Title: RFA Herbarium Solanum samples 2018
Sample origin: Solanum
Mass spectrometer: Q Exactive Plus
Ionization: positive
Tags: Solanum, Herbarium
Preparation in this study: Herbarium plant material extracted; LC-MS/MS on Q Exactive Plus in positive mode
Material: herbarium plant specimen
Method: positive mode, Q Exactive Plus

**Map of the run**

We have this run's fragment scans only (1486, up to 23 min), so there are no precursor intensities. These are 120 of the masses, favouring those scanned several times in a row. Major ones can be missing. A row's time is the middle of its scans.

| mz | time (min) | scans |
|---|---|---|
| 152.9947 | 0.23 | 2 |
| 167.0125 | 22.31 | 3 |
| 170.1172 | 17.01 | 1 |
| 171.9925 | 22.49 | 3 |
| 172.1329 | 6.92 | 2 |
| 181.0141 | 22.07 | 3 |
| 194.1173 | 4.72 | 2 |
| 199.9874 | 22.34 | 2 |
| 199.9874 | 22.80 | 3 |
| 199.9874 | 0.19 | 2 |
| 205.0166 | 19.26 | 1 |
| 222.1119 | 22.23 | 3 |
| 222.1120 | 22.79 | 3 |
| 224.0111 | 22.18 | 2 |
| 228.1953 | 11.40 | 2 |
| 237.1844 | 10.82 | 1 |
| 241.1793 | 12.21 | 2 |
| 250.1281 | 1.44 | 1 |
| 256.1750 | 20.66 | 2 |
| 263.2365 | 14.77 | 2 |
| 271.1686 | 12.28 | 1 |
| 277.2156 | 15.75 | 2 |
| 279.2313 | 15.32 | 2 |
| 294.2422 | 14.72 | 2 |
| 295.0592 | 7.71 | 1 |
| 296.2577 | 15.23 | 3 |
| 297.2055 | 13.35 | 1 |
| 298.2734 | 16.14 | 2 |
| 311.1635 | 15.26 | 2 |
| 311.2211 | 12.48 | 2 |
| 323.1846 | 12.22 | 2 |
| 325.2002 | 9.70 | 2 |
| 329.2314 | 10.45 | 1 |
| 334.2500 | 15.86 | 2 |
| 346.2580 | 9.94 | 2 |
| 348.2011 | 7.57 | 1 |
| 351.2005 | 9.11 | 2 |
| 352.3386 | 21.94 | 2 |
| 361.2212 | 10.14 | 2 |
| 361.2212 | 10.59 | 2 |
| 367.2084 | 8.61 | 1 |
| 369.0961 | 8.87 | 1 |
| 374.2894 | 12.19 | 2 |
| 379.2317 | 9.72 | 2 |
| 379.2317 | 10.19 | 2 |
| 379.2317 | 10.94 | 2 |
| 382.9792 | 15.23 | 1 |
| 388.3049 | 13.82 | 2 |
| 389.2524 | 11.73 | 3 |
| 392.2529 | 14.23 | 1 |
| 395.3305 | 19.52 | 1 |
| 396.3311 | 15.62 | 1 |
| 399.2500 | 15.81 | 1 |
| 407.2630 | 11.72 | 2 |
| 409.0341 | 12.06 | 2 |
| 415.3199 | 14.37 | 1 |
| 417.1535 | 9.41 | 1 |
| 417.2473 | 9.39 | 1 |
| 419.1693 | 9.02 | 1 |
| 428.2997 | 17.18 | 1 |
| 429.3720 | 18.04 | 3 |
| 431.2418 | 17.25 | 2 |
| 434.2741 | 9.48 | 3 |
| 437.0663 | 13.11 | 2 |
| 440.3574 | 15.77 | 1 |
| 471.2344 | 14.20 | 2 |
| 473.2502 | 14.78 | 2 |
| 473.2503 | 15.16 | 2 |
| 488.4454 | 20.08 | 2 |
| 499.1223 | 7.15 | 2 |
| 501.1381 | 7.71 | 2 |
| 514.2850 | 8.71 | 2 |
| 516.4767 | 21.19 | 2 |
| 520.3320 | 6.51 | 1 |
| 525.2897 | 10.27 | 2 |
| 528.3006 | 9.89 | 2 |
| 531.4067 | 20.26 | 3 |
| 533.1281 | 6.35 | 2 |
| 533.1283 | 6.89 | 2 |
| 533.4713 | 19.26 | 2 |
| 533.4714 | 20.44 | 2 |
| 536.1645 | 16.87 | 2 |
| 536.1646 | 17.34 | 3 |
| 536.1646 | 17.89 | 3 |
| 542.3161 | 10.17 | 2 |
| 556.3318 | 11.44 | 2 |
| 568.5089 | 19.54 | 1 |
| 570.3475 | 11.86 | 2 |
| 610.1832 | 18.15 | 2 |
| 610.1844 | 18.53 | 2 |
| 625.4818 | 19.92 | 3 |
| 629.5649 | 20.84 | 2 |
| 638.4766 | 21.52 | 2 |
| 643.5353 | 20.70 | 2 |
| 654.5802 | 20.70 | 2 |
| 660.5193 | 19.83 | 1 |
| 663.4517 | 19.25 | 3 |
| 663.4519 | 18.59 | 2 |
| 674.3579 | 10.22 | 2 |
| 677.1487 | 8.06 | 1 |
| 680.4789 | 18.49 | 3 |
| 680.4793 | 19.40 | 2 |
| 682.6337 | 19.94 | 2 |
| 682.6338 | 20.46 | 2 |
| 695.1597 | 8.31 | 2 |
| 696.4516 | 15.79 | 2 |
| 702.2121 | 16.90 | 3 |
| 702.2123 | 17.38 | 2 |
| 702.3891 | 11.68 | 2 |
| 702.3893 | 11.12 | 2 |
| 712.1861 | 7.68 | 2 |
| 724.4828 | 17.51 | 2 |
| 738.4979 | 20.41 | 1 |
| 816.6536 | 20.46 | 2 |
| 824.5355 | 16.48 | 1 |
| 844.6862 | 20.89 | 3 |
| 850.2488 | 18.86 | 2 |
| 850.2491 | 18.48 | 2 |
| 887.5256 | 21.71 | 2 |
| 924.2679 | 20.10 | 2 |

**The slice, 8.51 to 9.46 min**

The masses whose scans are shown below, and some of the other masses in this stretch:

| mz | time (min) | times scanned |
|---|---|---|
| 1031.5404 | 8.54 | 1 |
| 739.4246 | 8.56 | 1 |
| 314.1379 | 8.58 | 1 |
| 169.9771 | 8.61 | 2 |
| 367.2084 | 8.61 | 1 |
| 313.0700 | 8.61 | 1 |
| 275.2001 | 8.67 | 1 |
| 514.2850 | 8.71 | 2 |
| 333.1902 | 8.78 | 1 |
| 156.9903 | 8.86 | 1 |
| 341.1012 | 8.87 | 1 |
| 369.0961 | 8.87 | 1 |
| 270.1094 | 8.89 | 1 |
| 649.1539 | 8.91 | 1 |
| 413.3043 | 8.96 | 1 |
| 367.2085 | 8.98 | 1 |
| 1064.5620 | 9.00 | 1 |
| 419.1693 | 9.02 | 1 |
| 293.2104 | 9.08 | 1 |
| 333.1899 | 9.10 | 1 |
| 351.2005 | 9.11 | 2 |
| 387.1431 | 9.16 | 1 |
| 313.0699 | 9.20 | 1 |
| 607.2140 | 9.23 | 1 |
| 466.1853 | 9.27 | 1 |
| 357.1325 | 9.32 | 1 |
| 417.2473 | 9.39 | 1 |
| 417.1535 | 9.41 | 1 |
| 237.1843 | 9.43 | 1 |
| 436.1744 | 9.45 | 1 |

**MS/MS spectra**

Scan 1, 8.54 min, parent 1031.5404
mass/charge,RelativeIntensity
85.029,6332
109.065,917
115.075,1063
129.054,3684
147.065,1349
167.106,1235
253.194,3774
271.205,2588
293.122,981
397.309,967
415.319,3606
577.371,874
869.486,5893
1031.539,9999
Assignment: Composition C51H83O21+; not identified further. Class: Steroids and steroid derivatives.
Peak assignments:
- 85.029: C4H5O2+
- 109.065: C7H9O+
- 115.075: C6H11O2+
- 129.054: C6H9O3+
- 147.065: C6H11O4+
- 167.106: C10H15O2+
- 253.194: C19H25+
- 271.205: C19H27O+
- 293.122: C12H21O8+
- 397.309: C27H41O2+
- 415.319: C27H43O3+
- 577.371: C33H53O8+
- 869.486: C45H73O16+ loss of C6H10O5
- 1031.539: precursor
Possible structures (probability):
- 0.29 Protodioscin, CC(CCC1(O)OC2CC3C4CC=C5CC(OC6OC(CO)C(OC7OC(C)C(O)C(O)C7O)C(O)C6OC6OC(C)C(O)C(O)C6O)CCC5(C)C4CCC3(C)C2C1C)COC1OC(CO)C(O)C(O)C1O as [M+H-H2O]+
- 0.06 Pseudoprotodioscin, CC1=C(CCC(C)COC2OC(CO)C(O)C(O)C2O)OC2CC3C4CC=C5CC(OC6OC(CO)C(OC7OC(C)C(O)C(O)C7O)C(O)C6OC6OC(C)C(O)C(O)C6O)CCC5(C)C4CCC3(C)C12 as [M+H]+
- 0.04 CC(CCC1(O)OC2CC3C4CC=C5CC(OC6OC(CO)C(O)C(OC7OC(C)C(O)C(O)C7O)C6OC6OC(C)C(O)C(O)C6O)CCC5(C)C4CCC3(C)C2C1C)COC1OC(CO)C(O)C(O)C1O as [M+H-H2O]+
- 0.61 not listed

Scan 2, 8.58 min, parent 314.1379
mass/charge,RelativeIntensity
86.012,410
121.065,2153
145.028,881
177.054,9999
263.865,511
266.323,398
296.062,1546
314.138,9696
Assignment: Composition C18H20NO4+; not identified further.
Peak assignments:
- 121.065: C8H9O+ loss of C10H11NO3
- 145.028: C9H5O2+ loss of C9H15NO2
- 177.054: C10H9O3+ loss of C8H11NO
- 314.138: precursor

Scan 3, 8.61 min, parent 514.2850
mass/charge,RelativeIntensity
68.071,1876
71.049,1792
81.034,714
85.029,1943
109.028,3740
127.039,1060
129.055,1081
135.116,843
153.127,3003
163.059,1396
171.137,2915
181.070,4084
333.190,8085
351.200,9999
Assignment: Likely formula C22H40O12 ([M+NH4]+, ion C22H44NO12+).
Peak assignments:
- 71.049: C4H7O+
- 81.034: C5H5O+
- 85.029: C4H5O2+
- 109.028: C6H5O2+
- 127.039: C6H7O3+
- 129.055: C6H9O3+
- 135.116: C10H15+
- 153.127: C10H17O+
- 163.059: C6H11O5+
- 171.137: C10H19O2+
- 181.070: C6H13O6+
- 333.190: C16H29O7+ loss of C6H15NO5
- 351.200: C16H31O8+ loss of C6H13NO4

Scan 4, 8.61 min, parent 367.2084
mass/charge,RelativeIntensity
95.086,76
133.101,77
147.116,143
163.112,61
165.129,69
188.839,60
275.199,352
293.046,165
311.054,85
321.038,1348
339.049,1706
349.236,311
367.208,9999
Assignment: Composition C18H32NaO6+; not identified further. Another ion of the same compound would help confirm this.

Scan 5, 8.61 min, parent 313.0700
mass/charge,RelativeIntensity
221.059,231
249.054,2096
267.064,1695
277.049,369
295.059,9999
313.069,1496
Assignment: Likely formula C17H12O6 ([M+H]+, ion C17H13O6+).
Peak assignments:
- 249.054: C16H9O3+ loss of CH2O2 + H2O
- 267.064: C16H11O4+ loss of CH2O2
- 295.059: C17H11O5+ loss of H2O
- 313.069: precursor
Possible structures for C17H12O6 [M+H]+ (probability):
- 0.26 O=Cc1cc(-c2ccc(O)c(O)c2)c2cc(O)c(O)cc2c1O
- 0.11 O=C1OC(c2ccc(O)c(O)c2)=CC1=Cc1ccc(O)c(O)c1
- 0.11 O=C(O)C=Cc1cc(O)c2c(c1)C=Cc1cc(O)c(O)cc1O2
- 0.08 5-[bis(3,4-dihydroxyphenyl)methylidene]furan-2-one, O=C1C=CC(=C(c2ccc(O)c(O)c2)c2ccc(O)c(O)c2)O1
- 0.05 Involutone, O=C1C=C(c2ccc(O)c(O)c2)C(=O)C1(O)c1ccc(O)cc1
- 0.39 not listed

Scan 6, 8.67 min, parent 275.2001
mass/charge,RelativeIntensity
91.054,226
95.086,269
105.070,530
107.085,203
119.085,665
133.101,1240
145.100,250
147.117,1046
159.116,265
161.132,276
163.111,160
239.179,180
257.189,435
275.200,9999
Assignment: Composition C18H27O2+; not identified further. Class: Fatty Acyls.
Peak assignments:
- 91.054: C7H7+ loss of C11H20O2
- 95.086: C7H11+ loss of C11H16O2
- 105.070: C8H9+ loss of C10H18O2
- 107.085: C8H11+ loss of C10H16O2
- 119.085: C9H11+ loss of C9H16O2
- 133.101: C10H13+ loss of C8H14O2
- 145.100: C11H13+ loss of C7H14O2
- 147.117: C11H15+ loss of C7H12O2
- 159.116: C12H15+ loss of C6H12O2
- 161.132: C12H17+ loss of C6H10O2
- 163.111: C11H15O+ loss of C7H12O
- 239.179: C18H23+ loss of 2 H2O
- 257.189: C18H25O+ loss of H2O
- 275.200: precursor

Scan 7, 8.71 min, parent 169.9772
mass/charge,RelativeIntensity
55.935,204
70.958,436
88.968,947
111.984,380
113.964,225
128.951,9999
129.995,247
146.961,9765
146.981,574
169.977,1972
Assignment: Reads as inorganic or metal-containing ion.

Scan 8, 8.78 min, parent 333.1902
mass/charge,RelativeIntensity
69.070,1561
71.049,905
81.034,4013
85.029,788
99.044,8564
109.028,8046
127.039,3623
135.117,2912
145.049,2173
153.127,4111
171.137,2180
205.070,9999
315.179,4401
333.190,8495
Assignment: Composition C16H29O7+; not identified further.
Peak assignments:
- 69.070: C5H9+
- 71.049: C4H7O+
- 81.034: C5H5O+
- 85.029: C4H5O2+
- 99.044: C5H7O2+
- 109.028: C6H5O2+
- 127.039: C6H7O3+
- 135.117: C10H15+ loss of C6H14O7
- 145.049: C6H9O4+ loss of C10H20O3
- 153.127: C10H17O+ loss of C6H12O6
- 171.137: C10H19O2+ loss of C6H10O5
- 205.070: C8H13O6+ loss of C8H16O
- 315.179: C16H27O6+ loss of H2O
- 333.190: precursor

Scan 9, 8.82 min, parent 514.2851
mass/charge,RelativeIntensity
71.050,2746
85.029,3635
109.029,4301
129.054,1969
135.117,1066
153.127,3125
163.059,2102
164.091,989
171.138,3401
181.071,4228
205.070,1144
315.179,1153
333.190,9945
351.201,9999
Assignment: Likely formula C22H40O12 ([M+NH4]+, ion C22H44NO12+). Class: Fatty Acyls.
Peak assignments:
- 71.050: C4H7O+
- 85.029: C4H5O2+
- 109.029: C6H5O2+
- 129.054: C6H9O3+
- 135.117: C10H15+
- 153.127: C10H17O+
- 163.059: C6H11O5+
- 164.091: C6H14NO4+
- 171.138: C10H19O2+
- 181.071: C6H13O6+
- 205.070: C8H13O6+
- 333.190: C16H29O7+ loss of C6H15NO5
- 351.201: C16H31O8+ loss of C6H13NO4

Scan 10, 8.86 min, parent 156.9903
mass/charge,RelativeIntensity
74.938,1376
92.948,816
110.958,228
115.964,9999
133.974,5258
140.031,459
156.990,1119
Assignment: Reads as inorganic or metal-containing ion.

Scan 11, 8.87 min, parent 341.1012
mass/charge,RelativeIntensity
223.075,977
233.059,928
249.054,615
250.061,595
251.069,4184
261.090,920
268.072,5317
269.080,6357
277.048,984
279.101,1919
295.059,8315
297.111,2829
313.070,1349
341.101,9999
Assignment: Composition C19H17O6+; not identified further.
Peak assignments:
- 223.075: C15H11O2+ loss of C4H6O4
- 233.059: C16H9O2+ loss of C3H8O4
- 249.054: C16H9O3+ loss of C3H8O3
- 251.069: C16H11O3+ loss of C3H6O3
- 261.090: C18H13O2+ loss of CH4O4
- 268.072: C16H12O4+•
- 269.080: C16H13O4+ loss of C3H4O2
- 277.048: C17H9O4+
- 279.101: C18H15O3+ loss of CH2O3
- 295.059: C17H11O5+ loss of C2H6O
- 297.111: C18H17O4+ loss of CO2
- 313.070: C17H13O6+ loss of C2H4
- 341.101: precursor

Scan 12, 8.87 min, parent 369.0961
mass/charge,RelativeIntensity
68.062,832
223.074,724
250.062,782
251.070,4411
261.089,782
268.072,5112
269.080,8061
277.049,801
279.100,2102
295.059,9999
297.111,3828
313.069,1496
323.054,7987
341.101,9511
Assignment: Likely formula C20H16O7 ([M+H]+, ion C20H17O7+).
Peak assignments:
- 223.074: C15H11O2+ loss of C5H6O5
- 251.070: C16H11O3+ loss of C4H6O4
- 268.072: C16H12O4+•
- 269.080: C16H13O4+ loss of C4H4O3
- 277.049: C17H9O4+ loss of C3H8O3
- 279.100: C18H15O3+ loss of C2H2O4
- 295.059: C17H11O5+ loss of C3H6O2
- 297.111: C18H17O4+ loss of C2O3
- 323.054: C18H11O6+ loss of C2H6O
- 341.101: C19H17O6+ loss of CO

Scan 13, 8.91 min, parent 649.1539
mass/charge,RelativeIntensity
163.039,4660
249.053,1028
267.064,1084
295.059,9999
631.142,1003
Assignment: Best ion formula, uncertain: C33H29O14+.
Peak assignments:
- 163.039: C9H7O3+
- 249.053: C16H9O3+
- 267.064: C16H11O4+
- 295.059: C17H11O5+
- 631.142: C33H27O13+ loss of H2O

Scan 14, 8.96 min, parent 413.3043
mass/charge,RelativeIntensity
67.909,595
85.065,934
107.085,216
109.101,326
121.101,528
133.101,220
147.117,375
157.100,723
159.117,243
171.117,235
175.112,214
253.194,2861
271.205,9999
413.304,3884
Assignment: Composition C27H41O3+; not identified further. May be an in-source fragment.
Peak assignments:
- 85.065: C5H9O+
- 121.101: C9H13+
- 157.100: C12H13+
- 253.194: C19H25+ loss of C8H16O3
- 271.205: C19H27O+ loss of C8H14O2
- 413.304: precursor

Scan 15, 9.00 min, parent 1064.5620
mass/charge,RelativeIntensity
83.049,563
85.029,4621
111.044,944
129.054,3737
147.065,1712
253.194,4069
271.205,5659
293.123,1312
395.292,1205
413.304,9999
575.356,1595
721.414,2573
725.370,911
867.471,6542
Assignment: [M+NH4]+ of C51H82O22; a weak lead is C=C(CCC1(O)OC2CC3C4CC=C5CC(OC6OC(CO)C(OC7OC(C)C(O)C(O)C7O)C(O)C6OC6OC(C)C(O)C(O)C6O)CCC5(C)C4CCC3(C)C2C1C)COC1OC(CO)C(O)C(O)C1O or something close to it. Class: Steroids and steroid derivatives.
Peak assignments:
- 83.049: C5H7O+
- 85.029: C4H5O2+
- 111.044: C6H7O2+
- 129.054: C6H9O3+
- 147.065: C6H11O4+
- 253.194: C19H25+
- 271.205: C19H27O+
- 293.123: C12H21O8+
- 413.304: C27H41O3+
- 721.414: C39H61O12+
- 867.471: C45H71O16+ loss of C6H15NO6

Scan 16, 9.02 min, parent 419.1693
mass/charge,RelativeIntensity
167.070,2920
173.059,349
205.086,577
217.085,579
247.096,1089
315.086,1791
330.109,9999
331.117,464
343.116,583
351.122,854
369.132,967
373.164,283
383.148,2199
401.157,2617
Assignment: [M+H]+ of C22H26O8; a weak lead is syringaresinol, COc1cc(C2OCC3C(c4cc(OC)c(O)c(OC)c4)OCC23)cc(OC)c1O or something close to it.
Peak assignments:
- 167.070: C9H11O3+
- 205.086: C12H13O3+
- 217.085: C13H13O3+
- 247.096: C14H15O4+ loss of C8H12O4
- 315.086: C17H15O6+ loss of C5H12O2
- 330.109: C18H18O6+•
- 331.117: C18H19O6+ loss of C4H8O2
- 351.122: C21H19O5+
- 369.132: C21H21O6+
- 383.148: C22H23O6+ loss of 2 H2O
- 401.157: C22H25O7+ loss of H2O
Possible structures for C22H26O8 [M+H]+ (probability):
- 0.35 syringaresinol, COc1cc(C2OCC3C(c4cc(OC)c(O)c(OC)c4)OCC23)cc(OC)c1O
- 0.65 not listed

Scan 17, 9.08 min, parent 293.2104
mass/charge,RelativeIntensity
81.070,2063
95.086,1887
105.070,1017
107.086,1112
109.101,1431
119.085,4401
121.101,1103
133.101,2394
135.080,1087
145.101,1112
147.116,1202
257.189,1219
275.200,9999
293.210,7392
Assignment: Composition C18H29O3+; not identified further.
Peak assignments:
- 81.070: C6H9+
- 95.086: C7H11+ loss of C11H18O3
- 105.070: C8H9+ loss of C10H20O3
- 107.086: C8H11+ loss of C10H18O3
- 109.101: C8H13+ loss of C10H16O3
- 119.085: C9H11+ loss of C9H18O3
- 121.101: C9H13+ loss of C9H16O3
- 133.101: C10H13+ loss of C8H16O3
- 135.080: C9H11O+ loss of C9H18O2
- 145.101: C11H13+ loss of C7H16O3
- 147.116: C11H15+ loss of C7H14O3
- 257.189: C18H25O+ loss of 2 H2O
- 275.200: C18H27O2+ loss of H2O
- 293.210: precursor

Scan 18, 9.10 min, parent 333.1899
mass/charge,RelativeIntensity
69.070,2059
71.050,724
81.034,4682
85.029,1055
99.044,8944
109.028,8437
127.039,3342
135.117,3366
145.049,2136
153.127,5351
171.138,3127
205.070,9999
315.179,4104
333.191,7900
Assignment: Composition C16H29O7+; not identified further.
Peak assignments:
- 69.070: C5H9+
- 71.050: C4H7O+
- 81.034: C5H5O+
- 85.029: C4H5O2+
- 99.044: C5H7O2+
- 109.028: C6H5O2+
- 127.039: C6H7O3+
- 135.117: C10H15+ loss of C6H14O7
- 145.049: C6H9O4+ loss of C10H20O3
- 153.127: C10H17O+ loss of C6H12O6
- 171.138: C10H19O2+ loss of C6H10O5
- 205.070: C8H13O6+ loss of C8H16O
- 315.179: C16H27O6+ loss of H2O
- 333.191: precursor

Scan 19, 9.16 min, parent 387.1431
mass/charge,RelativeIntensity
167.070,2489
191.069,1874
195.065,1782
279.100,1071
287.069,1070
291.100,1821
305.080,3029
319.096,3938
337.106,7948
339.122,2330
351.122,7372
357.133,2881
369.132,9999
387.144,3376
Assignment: Composition C21H23O7+; not identified further.
Peak assignments:
- 167.070: C9H11O3+
- 191.069: C11H11O3+ loss of C10H12O4
- 195.065: C10H11O4+ loss of C11H12O3
- 291.100: C19H15O3+
- 305.080: C19H13O4+
- 319.096: C20H15O4+
- 337.106: C20H17O5+
- 339.122: C20H19O5+ loss of CH4O2
- 351.122: C21H19O5+ loss of 2 H2O
- 357.133: C20H21O6+ loss of CH2O
- 369.132: C21H21O6+ loss of H2O
- 387.144: precursor

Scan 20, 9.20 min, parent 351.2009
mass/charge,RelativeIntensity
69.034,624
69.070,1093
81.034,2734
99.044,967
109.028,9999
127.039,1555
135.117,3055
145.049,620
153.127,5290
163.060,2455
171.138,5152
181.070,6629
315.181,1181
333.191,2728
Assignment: Best ion formula, uncertain: C16H31O8+.
Peak assignments:
- 69.034: C4H5O+
- 69.070: C5H9+
- 81.034: C5H5O+
- 99.044: C5H7O2+
- 109.028: C6H5O2+
- 127.039: C6H7O3+
- 135.117: C10H15+
- 145.049: C6H9O4+
- 153.127: C10H17O+ loss of C6H14O7
- 163.060: C6H11O5+ loss of C10H20O3
- 171.138: C10H19O2+ loss of C6H12O6
- 181.070: C6H13O6+ loss of C10H18O2
- 315.181: C16H27O6+ loss of 2 H2O
- 333.191: C16H29O7+ loss of H2O

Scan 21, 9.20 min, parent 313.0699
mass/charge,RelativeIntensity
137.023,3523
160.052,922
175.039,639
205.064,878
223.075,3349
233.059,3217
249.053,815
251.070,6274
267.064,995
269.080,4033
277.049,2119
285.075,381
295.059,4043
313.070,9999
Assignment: [M+H]+ of C17H12O6; a weak lead is O=C(O)c1cc(-c2ccc(O)c(O)c2)c2cc(O)c(O)cc2c1 or something close to it.
Peak assignments:
- 137.023: C7H5O3+ loss of C10H8O3
- 160.052: C10H8O2+•
- 175.039: C10H7O3+ loss of C7H6O3
- 205.064: C15H9O+ loss of C2H4O5
- 223.075: C15H11O2+ loss of C2H2O4
- 233.059: C16H9O2+ loss of CH4O4
- 249.053: C16H9O3+ loss of CH2O2 + H2O
- 251.070: C16H11O3+ loss of CH2O3
- 267.064: C16H11O4+ loss of CH2O2
- 269.080: C16H13O4+ loss of CO2
- 277.049: C17H9O4+ loss of 2 H2O
- 285.075: C16H13O5+ loss of CO
- 295.059: C17H11O5+ loss of H2O
- 313.070: precursor
Possible structures for C17H12O6 [M+H]+ (probability):
- 0.19 O=C(O)c1cc(-c2ccc(O)c(O)c2)c2cc(O)c(O)cc2c1
- 0.04 O=C(O)c1ccc2c(-c3ccc(O)c(O)c3)cc(O)c(O)c2c1
- 0.77 not listed

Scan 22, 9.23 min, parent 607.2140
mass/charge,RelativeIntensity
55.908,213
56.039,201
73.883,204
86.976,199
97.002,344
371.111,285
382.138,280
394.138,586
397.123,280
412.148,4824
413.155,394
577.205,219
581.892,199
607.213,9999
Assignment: Likely formula C31H36O11 ([M+Na]+, ion C31H36NaO11+).
Peak assignments:
- 371.111: C20H19O7+
- 394.138: C21H23NaO6+•
- 412.148: C21H25NaO7+•
- 577.205: C30H34NaO10+ loss of CH2O
- 607.213: precursor

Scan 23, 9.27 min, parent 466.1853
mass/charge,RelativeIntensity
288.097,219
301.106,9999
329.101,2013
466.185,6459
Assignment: Best ion formula, uncertain: C26H28NO7+.
Peak assignments:
- 301.106: C17H17O5+ loss of C9H11NO2
- 329.101: C18H17O6+ loss of C8H11NO
- 466.185: precursor

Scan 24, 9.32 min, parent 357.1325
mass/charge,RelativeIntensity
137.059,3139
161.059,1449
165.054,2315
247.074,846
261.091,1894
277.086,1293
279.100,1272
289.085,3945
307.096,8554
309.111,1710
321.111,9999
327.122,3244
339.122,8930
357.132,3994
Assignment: Composition C20H21O6+; not identified further.
Peak assignments:
- 137.059: C8H9O2+
- 161.059: C10H9O2+ loss of C10H12O4
- 165.054: C9H9O3+ loss of C11H12O3
- 247.074: C17H11O2+
- 261.091: C18H13O2+
- 277.086: C18H13O3+
- 279.100: C18H15O3+ loss of C2H6O3
- 289.085: C19H13O3+
- 307.096: C19H15O4+
- 309.111: C19H17O4+ loss of CH4O2
- 321.111: C20H17O4+ loss of 2 H2O
- 327.122: C19H19O5+ loss of CH2O
- 339.122: C20H19O5+ loss of H2O
- 357.132: precursor

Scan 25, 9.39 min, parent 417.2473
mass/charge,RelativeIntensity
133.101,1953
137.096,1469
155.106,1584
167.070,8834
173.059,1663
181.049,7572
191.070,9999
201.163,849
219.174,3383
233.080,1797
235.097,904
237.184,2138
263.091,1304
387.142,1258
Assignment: Best ion formula, uncertain: C21H37O8+.
Peak assignments:
- 133.101: C10H13+
- 137.096: C9H13O+
- 155.106: C9H15O2+
- 167.070: C9H11O3+
- 173.059: C11H9O2+
- 181.049: C9H9O4+
- 191.070: C11H11O3+
- 201.163: C15H21+
- 219.174: C15H23O+ loss of C6H14O7
- 237.184: C15H25O2+ loss of C6H12O6
Possible structures for C21H36O8 [M+H]+ (probability):
- 0.14 C=CC(C)(O)CC=CC1(C)CCC(C(C)(C)OC2OC(CO)C(O)C(O)C2O)O1
- 0.03 C=CC(C)(CC=CC1(C)CCC(C(C)(C)O)O1)OC1OC(CO)C(O)C(O)C1O
- 0.03 C=C1CCC(O)C2(C)CCC(C(C)(C)O)C(OC3OC(CO)C(O)C(O)C3O)C12
- 0.80 not listed

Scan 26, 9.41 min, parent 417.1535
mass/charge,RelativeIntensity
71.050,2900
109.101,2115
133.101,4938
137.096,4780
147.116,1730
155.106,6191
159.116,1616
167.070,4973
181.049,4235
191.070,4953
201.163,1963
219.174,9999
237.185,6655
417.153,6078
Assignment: Composition C22H25O8+; not identified further. A better scan would help confirm this.
Peak assignments:
- 71.050: C4H7O+
- 109.101: C8H13+
- 133.101: C10H13+
- 137.096: C9H13O+
- 147.116: C11H15+
- 155.106: C9H15O2+
- 159.116: C12H15+
- 167.070: C9H11O3+
- 181.049: C9H9O4+
- 191.070: C11H11O3+
- 201.163: C15H21+
- 417.153: precursor

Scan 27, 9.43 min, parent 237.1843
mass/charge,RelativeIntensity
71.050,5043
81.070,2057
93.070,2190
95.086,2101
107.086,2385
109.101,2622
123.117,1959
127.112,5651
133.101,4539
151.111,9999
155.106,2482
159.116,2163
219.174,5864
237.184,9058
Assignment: Composition C15H25O2+; not identified further.
Peak assignments:
- 71.050: C4H7O+ loss of C11H18O
- 81.070: C6H9+ loss of C9H16O2
- 93.070: C7H9+ loss of C8H16O2
- 95.086: C7H11+ loss of C8H14O2
- 107.086: C8H11+ loss of C7H14O2
- 109.101: C8H13+ loss of C7H12O2
- 123.117: C9H15+ loss of C6H10O2
- 127.112: C8H15O+ loss of C7H10O
- 133.101: C10H13+ loss of C5H12O2
- 151.111: C10H15O+ loss of C5H10O
- 155.106: C9H15O2+ loss of C6H10
- 159.116: C12H15+
- 219.174: C15H23O+ loss of H2O
- 237.184: precursor

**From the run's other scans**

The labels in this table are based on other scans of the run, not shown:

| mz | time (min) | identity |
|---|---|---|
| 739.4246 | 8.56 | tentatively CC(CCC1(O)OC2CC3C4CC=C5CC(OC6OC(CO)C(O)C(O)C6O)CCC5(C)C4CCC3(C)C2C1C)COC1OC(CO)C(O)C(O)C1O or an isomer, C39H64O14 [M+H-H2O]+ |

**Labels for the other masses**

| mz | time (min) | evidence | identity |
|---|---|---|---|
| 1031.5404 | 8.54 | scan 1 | C51H83O21+ |
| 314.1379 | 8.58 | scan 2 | C18H20NO4+ |
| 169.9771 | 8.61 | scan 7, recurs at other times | probably an inorganic or metal-containing ion (perhaps background, or a peak's tail) |
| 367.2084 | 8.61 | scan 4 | probably C18H32NaO6+ |
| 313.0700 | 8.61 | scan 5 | probably C17H12O6 [M+H]+ |
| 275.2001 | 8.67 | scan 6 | C18H27O2+ |
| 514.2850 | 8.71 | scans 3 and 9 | probably C22H40O12 [M+NH4]+ |
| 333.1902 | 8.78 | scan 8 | C16H29O7+ |
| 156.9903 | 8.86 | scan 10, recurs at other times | probably an inorganic or metal-containing ion (perhaps background, or a peak's tail) |
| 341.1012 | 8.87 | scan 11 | C19H17O6+ |
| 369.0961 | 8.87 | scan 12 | probably C20H16O7 [M+H]+ |
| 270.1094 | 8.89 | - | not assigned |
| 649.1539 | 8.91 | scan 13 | tentatively C33H29O14+ |
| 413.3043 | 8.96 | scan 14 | C27H41O3+ |
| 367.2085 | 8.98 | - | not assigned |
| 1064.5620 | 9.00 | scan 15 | tentatively C=C(CCC1(O)OC2CC3C4CC=C5CC(OC6OC(CO)C(OC7OC(C)C(O)C(O)C7O)C(O)C6OC6OC(C)C(O)C(O)C6O)CCC5(C)C4CCC3(C)C2C1C)COC1OC(CO)C(O)C(O)C1O or an isomer, C51H82O22 [M+NH4]+ |
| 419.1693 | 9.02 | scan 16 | tentatively syringaresinol or an isomer, C22H26O8 [M+H]+ |
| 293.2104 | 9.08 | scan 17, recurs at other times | C18H29O3+ (perhaps background, or a peak's tail) |
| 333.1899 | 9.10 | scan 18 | C16H29O7+ |
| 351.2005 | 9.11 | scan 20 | tentatively C16H31O8+ |
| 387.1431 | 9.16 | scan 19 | C21H23O7+ |
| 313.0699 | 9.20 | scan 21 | tentatively O=C(O)c1cc(-c2ccc(O)c(O)c2)c2cc(O)c(O)cc2c1 or an isomer, C17H12O6 [M+H]+ |
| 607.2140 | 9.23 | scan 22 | probably C31H36O11 [M+Na]+ |
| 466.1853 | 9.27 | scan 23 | tentatively C26H28NO7+ |
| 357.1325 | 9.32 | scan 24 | C20H21O6+ |
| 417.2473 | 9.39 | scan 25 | tentatively C21H37O8+ |
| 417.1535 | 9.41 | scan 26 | probably C22H25O8+ |
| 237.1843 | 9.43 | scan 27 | C15H25O2+ |
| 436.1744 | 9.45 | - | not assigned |